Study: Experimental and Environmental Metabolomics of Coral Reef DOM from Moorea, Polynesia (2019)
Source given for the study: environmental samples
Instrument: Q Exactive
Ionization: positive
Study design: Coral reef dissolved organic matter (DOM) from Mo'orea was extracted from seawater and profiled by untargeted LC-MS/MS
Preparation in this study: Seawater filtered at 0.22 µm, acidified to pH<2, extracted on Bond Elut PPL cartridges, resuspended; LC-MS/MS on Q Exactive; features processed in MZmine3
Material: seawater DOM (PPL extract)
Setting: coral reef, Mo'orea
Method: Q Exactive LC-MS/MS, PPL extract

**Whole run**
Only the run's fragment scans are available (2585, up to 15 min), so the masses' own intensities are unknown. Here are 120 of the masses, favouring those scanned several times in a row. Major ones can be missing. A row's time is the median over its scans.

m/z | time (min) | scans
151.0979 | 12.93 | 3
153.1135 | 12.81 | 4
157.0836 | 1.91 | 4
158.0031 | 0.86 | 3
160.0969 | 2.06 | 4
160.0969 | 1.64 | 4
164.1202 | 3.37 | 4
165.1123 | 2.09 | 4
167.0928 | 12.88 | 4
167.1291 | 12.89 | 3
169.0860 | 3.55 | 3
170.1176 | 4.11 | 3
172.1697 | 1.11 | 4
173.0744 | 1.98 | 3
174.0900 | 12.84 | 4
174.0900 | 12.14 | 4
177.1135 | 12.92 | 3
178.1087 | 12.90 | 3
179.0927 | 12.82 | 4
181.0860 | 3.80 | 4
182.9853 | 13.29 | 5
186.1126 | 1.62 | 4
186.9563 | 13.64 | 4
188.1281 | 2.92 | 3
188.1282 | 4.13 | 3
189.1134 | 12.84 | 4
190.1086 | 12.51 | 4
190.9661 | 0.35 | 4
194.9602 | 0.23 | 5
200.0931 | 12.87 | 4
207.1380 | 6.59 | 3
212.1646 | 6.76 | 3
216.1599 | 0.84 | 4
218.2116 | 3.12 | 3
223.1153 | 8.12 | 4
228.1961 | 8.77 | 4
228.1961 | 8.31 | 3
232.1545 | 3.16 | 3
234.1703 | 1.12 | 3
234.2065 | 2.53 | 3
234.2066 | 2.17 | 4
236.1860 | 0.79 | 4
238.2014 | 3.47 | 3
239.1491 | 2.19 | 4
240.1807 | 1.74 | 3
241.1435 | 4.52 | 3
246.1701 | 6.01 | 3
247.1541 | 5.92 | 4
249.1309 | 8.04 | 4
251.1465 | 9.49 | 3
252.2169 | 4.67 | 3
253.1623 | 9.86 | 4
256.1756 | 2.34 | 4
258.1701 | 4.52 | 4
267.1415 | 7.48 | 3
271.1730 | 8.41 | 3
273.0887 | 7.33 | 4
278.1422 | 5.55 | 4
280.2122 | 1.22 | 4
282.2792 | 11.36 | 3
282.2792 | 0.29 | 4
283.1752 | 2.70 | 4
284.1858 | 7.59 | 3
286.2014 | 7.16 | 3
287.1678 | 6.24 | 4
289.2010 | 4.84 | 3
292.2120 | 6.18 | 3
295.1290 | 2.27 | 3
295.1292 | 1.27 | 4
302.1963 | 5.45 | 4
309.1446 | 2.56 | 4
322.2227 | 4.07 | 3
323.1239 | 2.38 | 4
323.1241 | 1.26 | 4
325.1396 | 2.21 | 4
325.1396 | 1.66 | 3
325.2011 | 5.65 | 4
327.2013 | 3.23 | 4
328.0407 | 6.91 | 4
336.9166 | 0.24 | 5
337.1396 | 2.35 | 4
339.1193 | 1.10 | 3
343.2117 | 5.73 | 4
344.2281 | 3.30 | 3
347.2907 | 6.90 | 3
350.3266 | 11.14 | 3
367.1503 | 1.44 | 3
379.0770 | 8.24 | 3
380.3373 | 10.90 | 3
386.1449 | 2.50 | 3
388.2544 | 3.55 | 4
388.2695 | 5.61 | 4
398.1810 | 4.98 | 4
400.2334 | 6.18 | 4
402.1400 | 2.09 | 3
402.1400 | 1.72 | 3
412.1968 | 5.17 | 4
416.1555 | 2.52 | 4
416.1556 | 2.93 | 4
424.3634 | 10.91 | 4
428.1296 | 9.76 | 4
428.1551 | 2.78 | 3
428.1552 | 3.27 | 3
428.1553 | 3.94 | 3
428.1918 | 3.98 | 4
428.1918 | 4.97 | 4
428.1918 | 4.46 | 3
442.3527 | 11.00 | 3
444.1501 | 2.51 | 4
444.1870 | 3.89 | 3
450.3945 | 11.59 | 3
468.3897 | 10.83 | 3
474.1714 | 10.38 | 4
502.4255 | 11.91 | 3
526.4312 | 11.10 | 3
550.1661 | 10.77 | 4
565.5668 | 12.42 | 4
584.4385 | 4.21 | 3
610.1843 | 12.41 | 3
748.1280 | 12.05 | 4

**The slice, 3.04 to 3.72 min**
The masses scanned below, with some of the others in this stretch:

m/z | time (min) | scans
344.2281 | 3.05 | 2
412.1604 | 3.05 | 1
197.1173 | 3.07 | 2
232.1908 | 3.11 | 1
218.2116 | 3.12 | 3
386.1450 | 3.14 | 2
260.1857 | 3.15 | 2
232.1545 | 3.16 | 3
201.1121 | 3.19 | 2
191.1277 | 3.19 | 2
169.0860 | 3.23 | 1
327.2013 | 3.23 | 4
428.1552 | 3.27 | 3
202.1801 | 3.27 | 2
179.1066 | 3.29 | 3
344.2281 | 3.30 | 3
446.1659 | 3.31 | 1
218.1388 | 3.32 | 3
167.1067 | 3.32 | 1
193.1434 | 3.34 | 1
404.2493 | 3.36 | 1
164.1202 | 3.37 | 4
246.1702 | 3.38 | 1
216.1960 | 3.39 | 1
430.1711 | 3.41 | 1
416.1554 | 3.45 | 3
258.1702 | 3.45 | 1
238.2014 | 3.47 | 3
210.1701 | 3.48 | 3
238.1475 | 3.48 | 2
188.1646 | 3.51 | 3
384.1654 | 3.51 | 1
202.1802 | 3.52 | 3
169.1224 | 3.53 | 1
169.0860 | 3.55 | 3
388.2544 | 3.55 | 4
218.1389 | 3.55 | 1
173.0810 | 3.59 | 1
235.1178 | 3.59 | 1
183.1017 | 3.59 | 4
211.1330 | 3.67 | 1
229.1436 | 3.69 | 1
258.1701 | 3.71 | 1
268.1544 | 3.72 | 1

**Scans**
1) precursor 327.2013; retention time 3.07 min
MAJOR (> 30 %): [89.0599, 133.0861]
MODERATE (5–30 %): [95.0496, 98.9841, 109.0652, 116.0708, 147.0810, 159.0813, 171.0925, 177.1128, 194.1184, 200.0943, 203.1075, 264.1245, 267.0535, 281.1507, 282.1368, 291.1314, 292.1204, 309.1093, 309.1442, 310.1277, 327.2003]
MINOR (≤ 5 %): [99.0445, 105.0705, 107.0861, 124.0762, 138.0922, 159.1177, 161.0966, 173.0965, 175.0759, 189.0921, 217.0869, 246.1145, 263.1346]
heptaethylene glycol, OCCOCCOCCOCCOCCOCCOCCO; C14H30O8, [M+H]+. No standard was run. Class: Organooxygen compounds.
Peaks:
- 89.0599 = C4H9O2+ (piece *CCOCCO)
- 95.0496 = C6H7O+
- 107.0861 = C8H11+
- 109.0652 = C7H9O+
- 133.0861 = C6H13O3+ (piece *CCOCCOCCO)
- 147.0810 = C10H11O+
- 159.0813 = C11H11O+
- 159.1177 = C12H15+
- 161.0966 = C11H13O+
- 173.0965 = C12H13O+
- 175.0759 = C11H11O2+
- 177.1128 = C8H17O4+ (piece *CCOCCOCCOCCO)
- 327.2003 = C14H31O8+ (precursor)
Ranked candidates for C14H30O8 [M+H]+:
- heptaethylene glycol, OCCOCCOCCOCCOCCOCCOCCO: 98%
- not listed: 2%

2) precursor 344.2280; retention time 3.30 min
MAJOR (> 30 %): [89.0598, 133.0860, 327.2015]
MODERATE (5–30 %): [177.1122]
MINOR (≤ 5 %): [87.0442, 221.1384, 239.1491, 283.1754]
This mass peaks at the same time as that of scan 1, and the two masses fit one molecule, C14H30O8, as [M+H]+ there and [M+NH4]+ here. heptaethylene glycol, OCCOCCOCCOCCOCCOCCOCCO; C14H30O8, [M+NH4]+. No standard was run.
Peaks:
- 89.0598 = C4H9O2+ (piece *CCOCCO)
- 133.0860 = C6H13O3+ (piece *CCOCCOCCO)
- 177.1122 = C8H17O4+ (piece *CCOCCOCCOCCO)
- 327.2015 = C14H31O8+ loss of NH3
Ranked candidates for C14H30O8 [M+NH4]+:
- heptaethylene glycol, OCCOCCOCCOCCOCCOCCOCCO: 96%
- not listed: 4%

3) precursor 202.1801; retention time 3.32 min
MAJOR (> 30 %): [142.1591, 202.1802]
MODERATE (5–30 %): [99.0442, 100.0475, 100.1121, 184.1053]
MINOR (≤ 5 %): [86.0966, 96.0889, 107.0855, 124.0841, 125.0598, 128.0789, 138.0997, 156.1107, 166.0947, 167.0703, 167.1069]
Ion C11H24NO2+, likely [M+H]+ of C11H23NO2; structure open.
Peaks:
- 86.0966 = C5H12N+
- 99.0442 = C5H7O2+
- 100.1121 = C6H14N+
- 142.1591 = C9H20N+ loss of C2H4O2
- 202.1802 = C11H24NO2+ (precursor)

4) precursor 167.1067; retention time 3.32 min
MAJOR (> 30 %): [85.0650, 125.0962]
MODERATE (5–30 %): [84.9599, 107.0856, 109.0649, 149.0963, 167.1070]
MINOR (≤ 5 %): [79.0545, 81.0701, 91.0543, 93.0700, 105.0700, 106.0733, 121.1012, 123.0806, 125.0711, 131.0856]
Ion formula C10H15O2+; adduct and structure open. Possibly formed in the source.
Peaks:
- 85.0650 = C5H9O+ loss of C5H6O
- 107.0856 = C8H11+ loss of C2H4O2
- 109.0649 = C7H9O+ loss of C3H6O
- 125.0962 = C8H13O+ loss of C2H2O
- 131.0856 = C10H11+ loss of 2 H2O
- 149.0963 = C10H13O+ loss of H2O
- 167.1070 = C10H15O2+ (precursor)

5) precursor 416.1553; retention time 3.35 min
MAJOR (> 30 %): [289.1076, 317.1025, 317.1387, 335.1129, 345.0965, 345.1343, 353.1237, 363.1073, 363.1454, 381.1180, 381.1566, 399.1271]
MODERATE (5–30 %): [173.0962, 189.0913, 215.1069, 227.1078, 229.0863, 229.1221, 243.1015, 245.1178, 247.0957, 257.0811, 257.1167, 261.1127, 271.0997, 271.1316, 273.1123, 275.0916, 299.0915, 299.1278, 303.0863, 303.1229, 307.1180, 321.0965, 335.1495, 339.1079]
Ion C18H26NO10+, likely [M+NH4]+ of C18H22O10; structure open.
Peaks:
- 173.0962 = C12H13O+
- 189.0913 = C12H13O2+
- 215.1069 = C14H15O2+
- 227.1078 = C15H15O2+
- 229.1221 = C15H17O2+
- 243.1015 = C15H15O3+
- 245.1178 = C15H17O3+
- 257.0811 = C15H13O4+
- 257.1167 = C16H17O3+
- 261.1127 = C15H17O4+
- 273.1123 = C16H17O4+
- 275.0916 = C15H15O5+
- 289.1076 = C16H17O5+
- 299.0915 = C17H15O5+
- 303.0863 = C16H15O6+
- 303.1229 = C17H19O5+
- 307.1180 = C16H19O6+
- 317.1025 = C17H17O6+
- 321.0965 = C16H17O7+
- 335.1129 = C17H19O7+
- 339.1079 = C16H19O8+ loss of C2H7NO2
- 345.0965 = C18H17O7+
- 353.1237 = C17H21O8+ loss of CH5NO2
- 363.1073 = C18H19O8+ loss of 2 H2O + NH3
- 381.1180 = C18H21O9+ loss of H2O + NH3

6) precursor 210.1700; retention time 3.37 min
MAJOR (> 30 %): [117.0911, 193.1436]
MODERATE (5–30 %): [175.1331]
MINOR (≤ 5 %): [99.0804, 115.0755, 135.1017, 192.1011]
Ion C9H24NO4+, likely [M+NH4]+ of C9H20O4; structure open.
Peaks:
- 99.0804 = C6H11O+
- 117.0911 = C6H13O2+
- 175.1331 = C9H19O3+ loss of H2O + NH3
- 193.1436 = C9H21O4+ loss of NH3
Ranked candidates for C9H20O4 [M+NH4]+:
- 1-[2-(2-hydroxypropoxy)propoxy]propan-2-ol, CC(O)COCC(C)OCC(C)O: 12%
- 3-[3-(3-hydroxypropoxy)propoxy]propan-1-ol, OCCCOCCCOCCCO: 8%
- not listed: 80%

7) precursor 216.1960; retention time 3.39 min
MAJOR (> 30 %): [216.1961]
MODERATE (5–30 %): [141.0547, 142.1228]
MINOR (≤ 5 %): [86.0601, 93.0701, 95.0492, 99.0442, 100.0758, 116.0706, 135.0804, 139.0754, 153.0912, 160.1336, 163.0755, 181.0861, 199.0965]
Ion formula C12H26NO2+; adduct and structure open. This ion alone may not settle the call.
Peaks:
- 86.0601 = C4H8NO+
- 93.0701 = C7H9+
- 95.0492 = C6H7O+
- 99.0442 = C5H7O2+
- 100.0758 = C5H10NO+
- 142.1228 = C8H16NO+ loss of C4H10O
- 160.1336 = C8H18NO2+ loss of C4H8
- 216.1961 = C12H26NO2+ (precursor)

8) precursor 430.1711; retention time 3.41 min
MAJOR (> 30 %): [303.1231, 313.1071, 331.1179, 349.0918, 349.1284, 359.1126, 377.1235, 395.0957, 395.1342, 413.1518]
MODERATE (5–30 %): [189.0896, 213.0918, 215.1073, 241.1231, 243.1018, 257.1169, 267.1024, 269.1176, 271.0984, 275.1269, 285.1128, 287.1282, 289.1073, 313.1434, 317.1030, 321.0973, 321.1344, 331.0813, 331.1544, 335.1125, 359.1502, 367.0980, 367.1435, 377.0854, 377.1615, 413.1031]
Ion C19H28NO10+, likely [M+NH4]+ of C19H24O10; structure open.
Peaks:
- 213.0918 = C14H13O2+
- 215.1073 = C14H15O2+
- 241.1231 = C16H17O2+
- 257.1169 = C16H17O3+
- 267.1024 = C17H15O3+
- 269.1176 = C17H17O3+
- 285.1128 = C17H17O4+
- 287.1282 = C17H19O4+
- 289.1073 = C16H17O5+
- 303.1231 = C17H19O5+
- 313.1071 = C18H17O5+
- 317.1030 = C17H17O6+
- 321.0973 = C16H17O7+
- 321.1344 = C17H21O6+
- 331.0813 = C17H15O7+
- 331.1179 = C18H19O6+
- 335.1125 = C17H19O7+
- 349.0918 = C17H17O8+
- 349.1284 = C18H21O7+
- 359.1126 = C19H19O7+
- 377.1235 = C19H21O8+ loss of 2 H2O + NH3
- 395.1342 = C19H23O9+ loss of H2O + NH3

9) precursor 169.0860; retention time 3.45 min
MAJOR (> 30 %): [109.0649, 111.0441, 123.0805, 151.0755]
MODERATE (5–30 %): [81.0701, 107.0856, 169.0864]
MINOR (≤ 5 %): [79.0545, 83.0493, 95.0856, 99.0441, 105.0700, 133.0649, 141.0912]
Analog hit: 3-hydroxy-4,6-nonadienoic acid | CCC=CC=CC(O)CC(=O)O | [M+H-H2O]+ | delta +15.9949 | +O. Ion formula C9H13O3+. Treat the relationship as a lead only.
Peaks:
- 79.0545 = C6H7+ loss of C3H6O3
- 81.0701 = C6H9+ loss of C3H4O3
- 83.0493 = C5H7O+ loss of C4H6O2
- 99.0441 = C5H7O2+ loss of C4H6O
- 105.0700 = C8H9+ loss of CH2O2 + H2O
- 107.0856 = C8H11+ loss of CH2O3
- 109.0649 = C7H9O+ loss of C2H4O2
- 111.0441 = C6H7O2+ loss of C3H6O
- 123.0805 = C8H11O+ loss of CH2O2
- 133.0649 = C9H9O+ loss of 2 H2O
- 151.0755 = C9H11O2+ loss of H2O
- 169.0864 = C9H13O3+ (precursor)

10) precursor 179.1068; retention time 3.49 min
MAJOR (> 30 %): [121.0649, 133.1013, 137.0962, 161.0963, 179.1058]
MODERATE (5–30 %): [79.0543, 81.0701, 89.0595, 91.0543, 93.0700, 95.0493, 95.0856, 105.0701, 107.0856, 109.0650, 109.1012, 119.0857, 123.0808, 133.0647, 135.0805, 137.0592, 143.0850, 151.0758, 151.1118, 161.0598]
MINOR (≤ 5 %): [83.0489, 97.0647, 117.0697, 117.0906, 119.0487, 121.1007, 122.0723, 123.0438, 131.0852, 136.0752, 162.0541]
Ion formula C11H15O2+; adduct and structure open.
Peaks:
- 79.0543 = C6H7+
- 81.0701 = C6H9+ loss of C5H6O2
- 83.0489 = C5H7O+ loss of C6H8O
- 91.0543 = C7H7+ loss of C4H8O2
- 93.0700 = C7H9+ loss of C4H6O2
- 95.0493 = C6H7O+ loss of C5H8O
- 95.0856 = C7H11+ loss of C4H4O2
- 105.0701 = C8H9+ loss of C3H6O2
- 107.0856 = C8H11+ loss of C3H4O2
- 109.0650 = C7H9O+ loss of C4H6O
- 109.1012 = C8H13+ loss of C3H2O2
- 119.0487 = C8H7O+ loss of C3H8O
- 119.0857 = C9H11+ loss of C2H4O2
- 121.0649 = C8H9O+ loss of C3H6O
- 123.0808 = C8H11O+ loss of C3H4O
- 133.0647 = C9H9O+ loss of C2H6O
- 133.1013 = C10H13+ loss of CH2O2
- 135.0805 = C9H11O+ loss of C2H4O
- 137.0592 = C8H9O2+ loss of C3H6
- 137.0962 = C9H13O+ loss of C2H2O
- 143.0850 = C11H11+ loss of 2 H2O
- 151.0758 = C9H11O2+ loss of C2H4
- 151.1118 = C10H15O+ loss of CO
- 161.0963 = C11H13O+ loss of H2O
- 179.1058 = C11H15O2+ (precursor)

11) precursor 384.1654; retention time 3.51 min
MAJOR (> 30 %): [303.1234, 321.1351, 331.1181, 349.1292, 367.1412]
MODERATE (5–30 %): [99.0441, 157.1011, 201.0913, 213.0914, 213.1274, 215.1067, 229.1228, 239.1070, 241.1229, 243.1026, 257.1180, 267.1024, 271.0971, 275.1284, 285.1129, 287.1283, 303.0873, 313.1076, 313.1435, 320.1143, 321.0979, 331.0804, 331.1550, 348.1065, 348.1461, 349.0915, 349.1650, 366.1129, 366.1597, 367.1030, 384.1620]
Ion C18H26NO8+, likely [M+NH4]+ of C18H22O8; structure open.
Peaks:
- 99.0441 = C5H7O2+
- 157.1011 = C12H13+
- 201.0913 = C13H13O2+
- 213.1274 = C15H17O+
- 215.1067 = C14H15O2+
- 229.1228 = C15H17O2+
- 239.1070 = C16H15O2+
- 241.1229 = C16H17O2+
- 243.1026 = C15H15O3+
- 257.1180 = C16H17O3+
- 267.1024 = C17H15O3+
- 271.0971 = C16H15O4+
- 275.1284 = C16H19O4+
- 285.1129 = C17H17O4+
- 287.1283 = C17H19O4+
- 303.0873 = C16H15O6+
- 303.1234 = C17H19O5+
- 313.1076 = C18H17O5+
- 321.0979 = C16H17O7+
- 331.1181 = C18H19O6+ loss of 2 H2O + NH3
- 349.1292 = C18H21O7+ loss of H2O + NH3
- 384.1620 = C18H26NO8+ (precursor)

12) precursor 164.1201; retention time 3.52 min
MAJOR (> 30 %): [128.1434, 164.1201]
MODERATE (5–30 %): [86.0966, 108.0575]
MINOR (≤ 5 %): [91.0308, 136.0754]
Ion C8H19ClN+, likely [M+H]+ of C8H18ClN; structure open.
Peaks:
- 86.0966 = C5H12N+ loss of C3H7Cl
- 108.0575 = C4H11ClN+ loss of C4H8
- 128.1434 = C8H18N+ loss of HCl
- 164.1201 = C8H19ClN+ (precursor)
Ranked candidates for C8H18ClN [M+H]+:
- N-butyl-3-chlorobutan-1-amine, CCCCNCCC(C)Cl: 14%
- N-butyl-2-chlorobutan-1-amine, CCCCNCC(Cl)CC: 4%
- not listed: 82%

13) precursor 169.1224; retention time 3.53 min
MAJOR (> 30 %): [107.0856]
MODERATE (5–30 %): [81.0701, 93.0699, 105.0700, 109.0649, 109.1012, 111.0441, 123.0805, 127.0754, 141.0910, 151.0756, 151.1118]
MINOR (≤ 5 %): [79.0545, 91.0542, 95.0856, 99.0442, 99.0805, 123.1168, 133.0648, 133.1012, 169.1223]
Ion formula C10H17O2+; adduct and structure open.
Peaks:
- 81.0701 = C6H9+ loss of C4H8O2
- 93.0699 = C7H9+ loss of C3H8O2
- 95.0856 = C7H11+ loss of C3H6O2
- 105.0700 = C8H9+
- 107.0856 = C8H11+ loss of C2H6O2
- 109.0649 = C7H9O+ loss of C3H8O
- 109.1012 = C8H13+ loss of C2H4O2
- 111.0441 = C6H7O2+ loss of C4H10
- 123.0805 = C8H11O+ loss of C2H6O
- 123.1168 = C9H15+ loss of CH2O2
- 127.0754 = C7H11O2+ loss of C3H6
- 141.0910 = C8H13O2+ loss of C2H4
- 151.1118 = C10H15O+ loss of H2O
- 169.1223 = C10H17O2+ (precursor)

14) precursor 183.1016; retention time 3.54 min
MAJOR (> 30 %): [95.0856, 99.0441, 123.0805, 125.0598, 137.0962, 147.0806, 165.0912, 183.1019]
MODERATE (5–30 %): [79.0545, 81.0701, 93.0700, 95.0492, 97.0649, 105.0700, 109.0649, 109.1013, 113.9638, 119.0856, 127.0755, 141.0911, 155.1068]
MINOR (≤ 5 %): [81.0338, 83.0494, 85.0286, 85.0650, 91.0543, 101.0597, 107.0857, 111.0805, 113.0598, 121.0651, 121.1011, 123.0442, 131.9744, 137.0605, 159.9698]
Ion formula C10H15O3+; adduct and structure open.
Peaks:
- 79.0545 = C6H7+
- 81.0701 = C6H9+
- 83.0494 = C5H7O+
- 85.0286 = C4H5O2+ loss of C6H10O
- 85.0650 = C5H9O+ loss of C5H6O2
- 91.0543 = C7H7+ loss of C3H8O3
- 93.0700 = C7H9+ loss of C3H6O3
- 95.0492 = C6H7O+ loss of C4H8O2
- 95.0856 = C7H11+ loss of C3H4O3
- 97.0649 = C6H9O+ loss of C4H6O2
- 99.0441 = C5H7O2+ loss of C5H8O
- 105.0700 = C8H9+ loss of C2H6O3
- 109.0649 = C7H9O+ loss of C3H6O2
- 109.1013 = C8H13+ loss of C2H2O3
- 119.0856 = C9H11+ loss of CH2O2 + H2O
- 123.0805 = C8H11O+ loss of C2H4O2
- 125.0598 = C7H9O2+ loss of C3H6O
- 127.0755 = C7H11O2+ loss of C3H4O
- 137.0962 = C9H13O+ loss of CH2O2
- 141.0911 = C8H13O2+ loss of C2H2O
- 147.0806 = C10H11O+ loss of 2 H2O
- 155.1068 = C9H15O2+ loss of CO
- 165.0912 = C10H13O2+ loss of H2O
- 183.1019 = C10H15O3+ (precursor)

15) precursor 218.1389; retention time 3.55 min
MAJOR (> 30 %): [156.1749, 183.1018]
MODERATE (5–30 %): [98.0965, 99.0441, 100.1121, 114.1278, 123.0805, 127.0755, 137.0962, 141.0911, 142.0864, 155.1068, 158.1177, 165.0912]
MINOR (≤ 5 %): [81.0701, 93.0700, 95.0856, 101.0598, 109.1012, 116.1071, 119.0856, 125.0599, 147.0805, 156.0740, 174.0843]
Ion C10H20NO4+, likely [M+NH4]+ of C10H16O4; structure open.
Peaks:
- 95.0856 = C7H11+
- 99.0441 = C5H7O2+
- 123.0805 = C8H11O+
- 127.0755 = C7H11O2+ loss of C3H9NO2
- 137.0962 = C9H13O+
- 141.0911 = C8H13O2+ loss of C2H7NO2
- 155.1068 = C9H15O2+ loss of CH5NO2
- 158.1177 = C8H16NO2+ loss of C2H4O2
- 165.0912 = C10H13O2+ loss of 2 H2O + NH3
- 183.1018 = C10H15O3+ loss of H2O + NH3
Ranked candidates for C10H16O4 [M+NH4]+:
- 6,9-dioxo-decanoic acid, CC(=O)CCC(=O)CCCCC(=O)O: 11%
- not listed: 89%

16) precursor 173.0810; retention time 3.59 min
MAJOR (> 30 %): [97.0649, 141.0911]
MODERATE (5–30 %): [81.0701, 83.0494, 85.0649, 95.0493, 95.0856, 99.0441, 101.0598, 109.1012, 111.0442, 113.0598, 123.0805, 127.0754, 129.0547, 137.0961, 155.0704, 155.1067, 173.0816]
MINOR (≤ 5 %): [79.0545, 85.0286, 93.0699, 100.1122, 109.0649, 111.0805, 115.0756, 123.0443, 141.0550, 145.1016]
Ion formula C8H13O4+; adduct and structure open. Possibly formed in the source.
Peaks:
- 81.0701 = C6H9+ loss of C2H4O4
- 83.0494 = C5H7O+ loss of C3H6O3
- 85.0649 = C5H9O+ loss of C3H4O3
- 95.0493 = C6H7O+ loss of C2H6O3
- 95.0856 = C7H11+ loss of CH2O4
- 97.0649 = C6H9O+ loss of C2H4O3
- 99.0441 = C5H7O2+ loss of C3H6O2
- 101.0598 = C5H9O2+ loss of C3H4O2
- 111.0442 = C6H7O2+ loss of C2H6O2
- 113.0598 = C6H9O2+ loss of C2H4O2
- 115.0756 = C6H11O2+ loss of C2H2O2
- 127.0754 = C7H11O2+ loss of CH2O2
- 129.0547 = C6H9O3+ loss of C2H4O
- 155.0704 = C8H11O3+ loss of H2O
- 173.0816 = C8H13O4+ (precursor)

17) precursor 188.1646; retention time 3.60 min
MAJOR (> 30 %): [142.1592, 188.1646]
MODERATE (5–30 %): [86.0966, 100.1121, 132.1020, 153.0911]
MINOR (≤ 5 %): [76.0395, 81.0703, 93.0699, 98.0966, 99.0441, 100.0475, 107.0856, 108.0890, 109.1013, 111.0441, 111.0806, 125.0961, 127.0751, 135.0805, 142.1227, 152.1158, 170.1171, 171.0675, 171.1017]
Ion C10H22NO2+, likely [M+H]+ of C10H21NO2; structure open. Class: Carboxylic acids and derivatives.
Peaks:
- 76.0395 = C2H6NO2+
- 86.0966 = C5H12N+
- 93.0699 = C7H9+
- 98.0966 = C6H12N+ loss of C4H10O2
- 99.0441 = C5H7O2+
- 100.1121 = C6H14N+ loss of C4H8O2
- 107.0856 = C8H11+
- 111.0806 = C7H11O+
- 125.0961 = C8H13O+
- 132.1020 = C6H14NO2+ loss of C4H8
- 142.1592 = C9H20N+ loss of CH2O2
- 188.1646 = C10H22NO2+ (precursor)
Ranked candidates for C10H21NO2 [M+H]+:
- 2-(dibutylamino)acetic acid, CCCCN(CCCC)CC(=O)O: 36%
- not listed: 64%

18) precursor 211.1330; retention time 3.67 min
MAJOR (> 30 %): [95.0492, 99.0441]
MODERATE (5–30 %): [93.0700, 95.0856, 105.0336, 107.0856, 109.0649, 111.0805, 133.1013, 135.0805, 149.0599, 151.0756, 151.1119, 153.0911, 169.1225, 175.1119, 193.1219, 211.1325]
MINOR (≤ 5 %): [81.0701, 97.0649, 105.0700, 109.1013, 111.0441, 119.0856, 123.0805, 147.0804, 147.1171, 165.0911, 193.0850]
Ion formula C12H19O3+; adduct and structure open.
Peaks:
- 93.0700 = C7H9+
- 95.0492 = C6H7O+
- 95.0856 = C7H11+
- 99.0441 = C5H7O2+
- 105.0336 = C7H5O+
- 105.0700 = C8H9+
- 107.0856 = C8H11+
- 109.0649 = C7H9O+
- 111.0805 = C7H11O+
- 123.0805 = C8H11O+ loss of C4H8O2
- 133.1013 = C10H13+ loss of C2H6O3
- 135.0805 = C9H11O+ loss of C3H8O2
- 149.0599 = C9H9O2+
- 151.0756 = C9H11O2+ loss of C3H8O
- 151.1119 = C10H15O+ loss of C2H4O2
- 153.0911 = C9H13O2+ loss of C3H6O
- 169.1225 = C10H17O2+ loss of C2H2O
- 175.1119 = C12H15O+ loss of 2 H2O
- 193.1219 = C12H17O2+ loss of H2O
- 211.1325 = C12H19O3+ (precursor)

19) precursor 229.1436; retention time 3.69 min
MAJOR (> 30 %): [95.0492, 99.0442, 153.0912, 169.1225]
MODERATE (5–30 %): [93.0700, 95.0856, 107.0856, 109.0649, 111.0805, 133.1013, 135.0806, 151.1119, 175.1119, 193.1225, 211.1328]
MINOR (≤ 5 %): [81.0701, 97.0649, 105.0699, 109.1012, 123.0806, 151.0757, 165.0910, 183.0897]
Ion C12H21O4+, likely [M+H]+ of C12H20O4; structure open.
Peaks:
- 93.0700 = C7H9+
- 95.0492 = C6H7O+
- 95.0856 = C7H11+
- 99.0442 = C5H7O2+
- 107.0856 = C8H11+
- 109.0649 = C7H9O+
- 109.1012 = C8H13+
- 111.0805 = C7H11O+
- 123.0806 = C8H11O+
- 133.1013 = C10H13+
- 135.0806 = C9H11O+
- 151.1119 = C10H15O+ loss of C2H6O3
- 153.0912 = C9H13O2+ loss of C3H8O2
- 169.1225 = C10H17O2+ loss of C2H4O2
- 175.1119 = C12H15O+ loss of 3 H2O
- 193.1225 = C12H17O2+ loss of 2 H2O
- 211.1328 = C12H19O3+ loss of H2O

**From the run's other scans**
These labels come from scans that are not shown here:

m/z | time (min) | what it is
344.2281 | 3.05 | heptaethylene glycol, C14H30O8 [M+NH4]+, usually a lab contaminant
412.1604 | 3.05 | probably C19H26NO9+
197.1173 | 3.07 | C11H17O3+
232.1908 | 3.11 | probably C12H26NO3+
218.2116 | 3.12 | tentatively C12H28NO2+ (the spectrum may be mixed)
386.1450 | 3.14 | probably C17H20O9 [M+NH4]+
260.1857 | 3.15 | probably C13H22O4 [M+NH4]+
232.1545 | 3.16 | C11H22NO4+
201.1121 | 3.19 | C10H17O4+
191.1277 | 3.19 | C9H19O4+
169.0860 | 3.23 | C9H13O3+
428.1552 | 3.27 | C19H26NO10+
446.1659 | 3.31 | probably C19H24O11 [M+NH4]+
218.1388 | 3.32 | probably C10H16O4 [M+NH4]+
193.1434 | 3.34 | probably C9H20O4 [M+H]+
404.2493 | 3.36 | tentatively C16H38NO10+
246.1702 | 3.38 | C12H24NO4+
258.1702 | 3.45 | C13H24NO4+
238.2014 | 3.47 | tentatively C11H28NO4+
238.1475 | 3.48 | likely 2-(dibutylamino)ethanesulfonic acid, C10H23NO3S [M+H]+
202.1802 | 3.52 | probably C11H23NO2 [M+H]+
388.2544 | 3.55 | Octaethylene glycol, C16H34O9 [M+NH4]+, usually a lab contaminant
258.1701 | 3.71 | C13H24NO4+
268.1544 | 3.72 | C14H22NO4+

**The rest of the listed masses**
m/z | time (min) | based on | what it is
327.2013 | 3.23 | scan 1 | heptaethylene glycol, C14H30O8 [M+H]+, usually a lab contaminant
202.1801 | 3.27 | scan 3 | probably C11H23NO2 [M+H]+
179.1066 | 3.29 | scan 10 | C11H15O2+
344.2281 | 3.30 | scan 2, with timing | probably [M+NH4]+ of the molecule that gives 327.2013 (heptaethylene glycol), usually a lab contaminant
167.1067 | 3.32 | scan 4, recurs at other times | C10H15O2+ (perhaps background, or a peak's tail)
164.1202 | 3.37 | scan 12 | probably C8H18ClN [M+H]+
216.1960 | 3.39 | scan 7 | probably C12H26NO2+
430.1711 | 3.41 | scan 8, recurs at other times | probably C19H24O10 [M+NH4]+ (perhaps background, or a peak's tail)
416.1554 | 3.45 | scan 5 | probably C18H22O10 [M+NH4]+
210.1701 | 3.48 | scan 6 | probably C9H20O4 [M+NH4]+
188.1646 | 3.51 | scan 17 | probably C10H21NO2 [M+H]+
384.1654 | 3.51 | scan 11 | probably C18H22O8 [M+NH4]+
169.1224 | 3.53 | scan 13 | C10H17O2+
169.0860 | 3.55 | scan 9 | C9H13O3+
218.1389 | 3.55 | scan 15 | probably C10H16O4 [M+NH4]+
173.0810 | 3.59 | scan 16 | C8H13O4+
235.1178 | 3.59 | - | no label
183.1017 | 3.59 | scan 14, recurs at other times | C10H15O3+ (perhaps background, or a peak's tail)
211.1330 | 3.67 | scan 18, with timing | probably [M+H-H2O]+ of the molecule that gives 229.1436 (C12H20O4)
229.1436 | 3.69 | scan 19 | probably C12H20O4 [M+H]+

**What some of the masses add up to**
- At 3.23 min, 2 masses probably come from one molecule, heptaethylene glycol (C14H30O8), usually a lab contaminant: 327.2013 [M+H]+ and 344.2281 [M+NH4]+.
- At 3.69 min, 2 masses probably come from one molecule, C12H20O4: 229.1436 [M+H]+ and 211.1330 [M+H-H2O]+.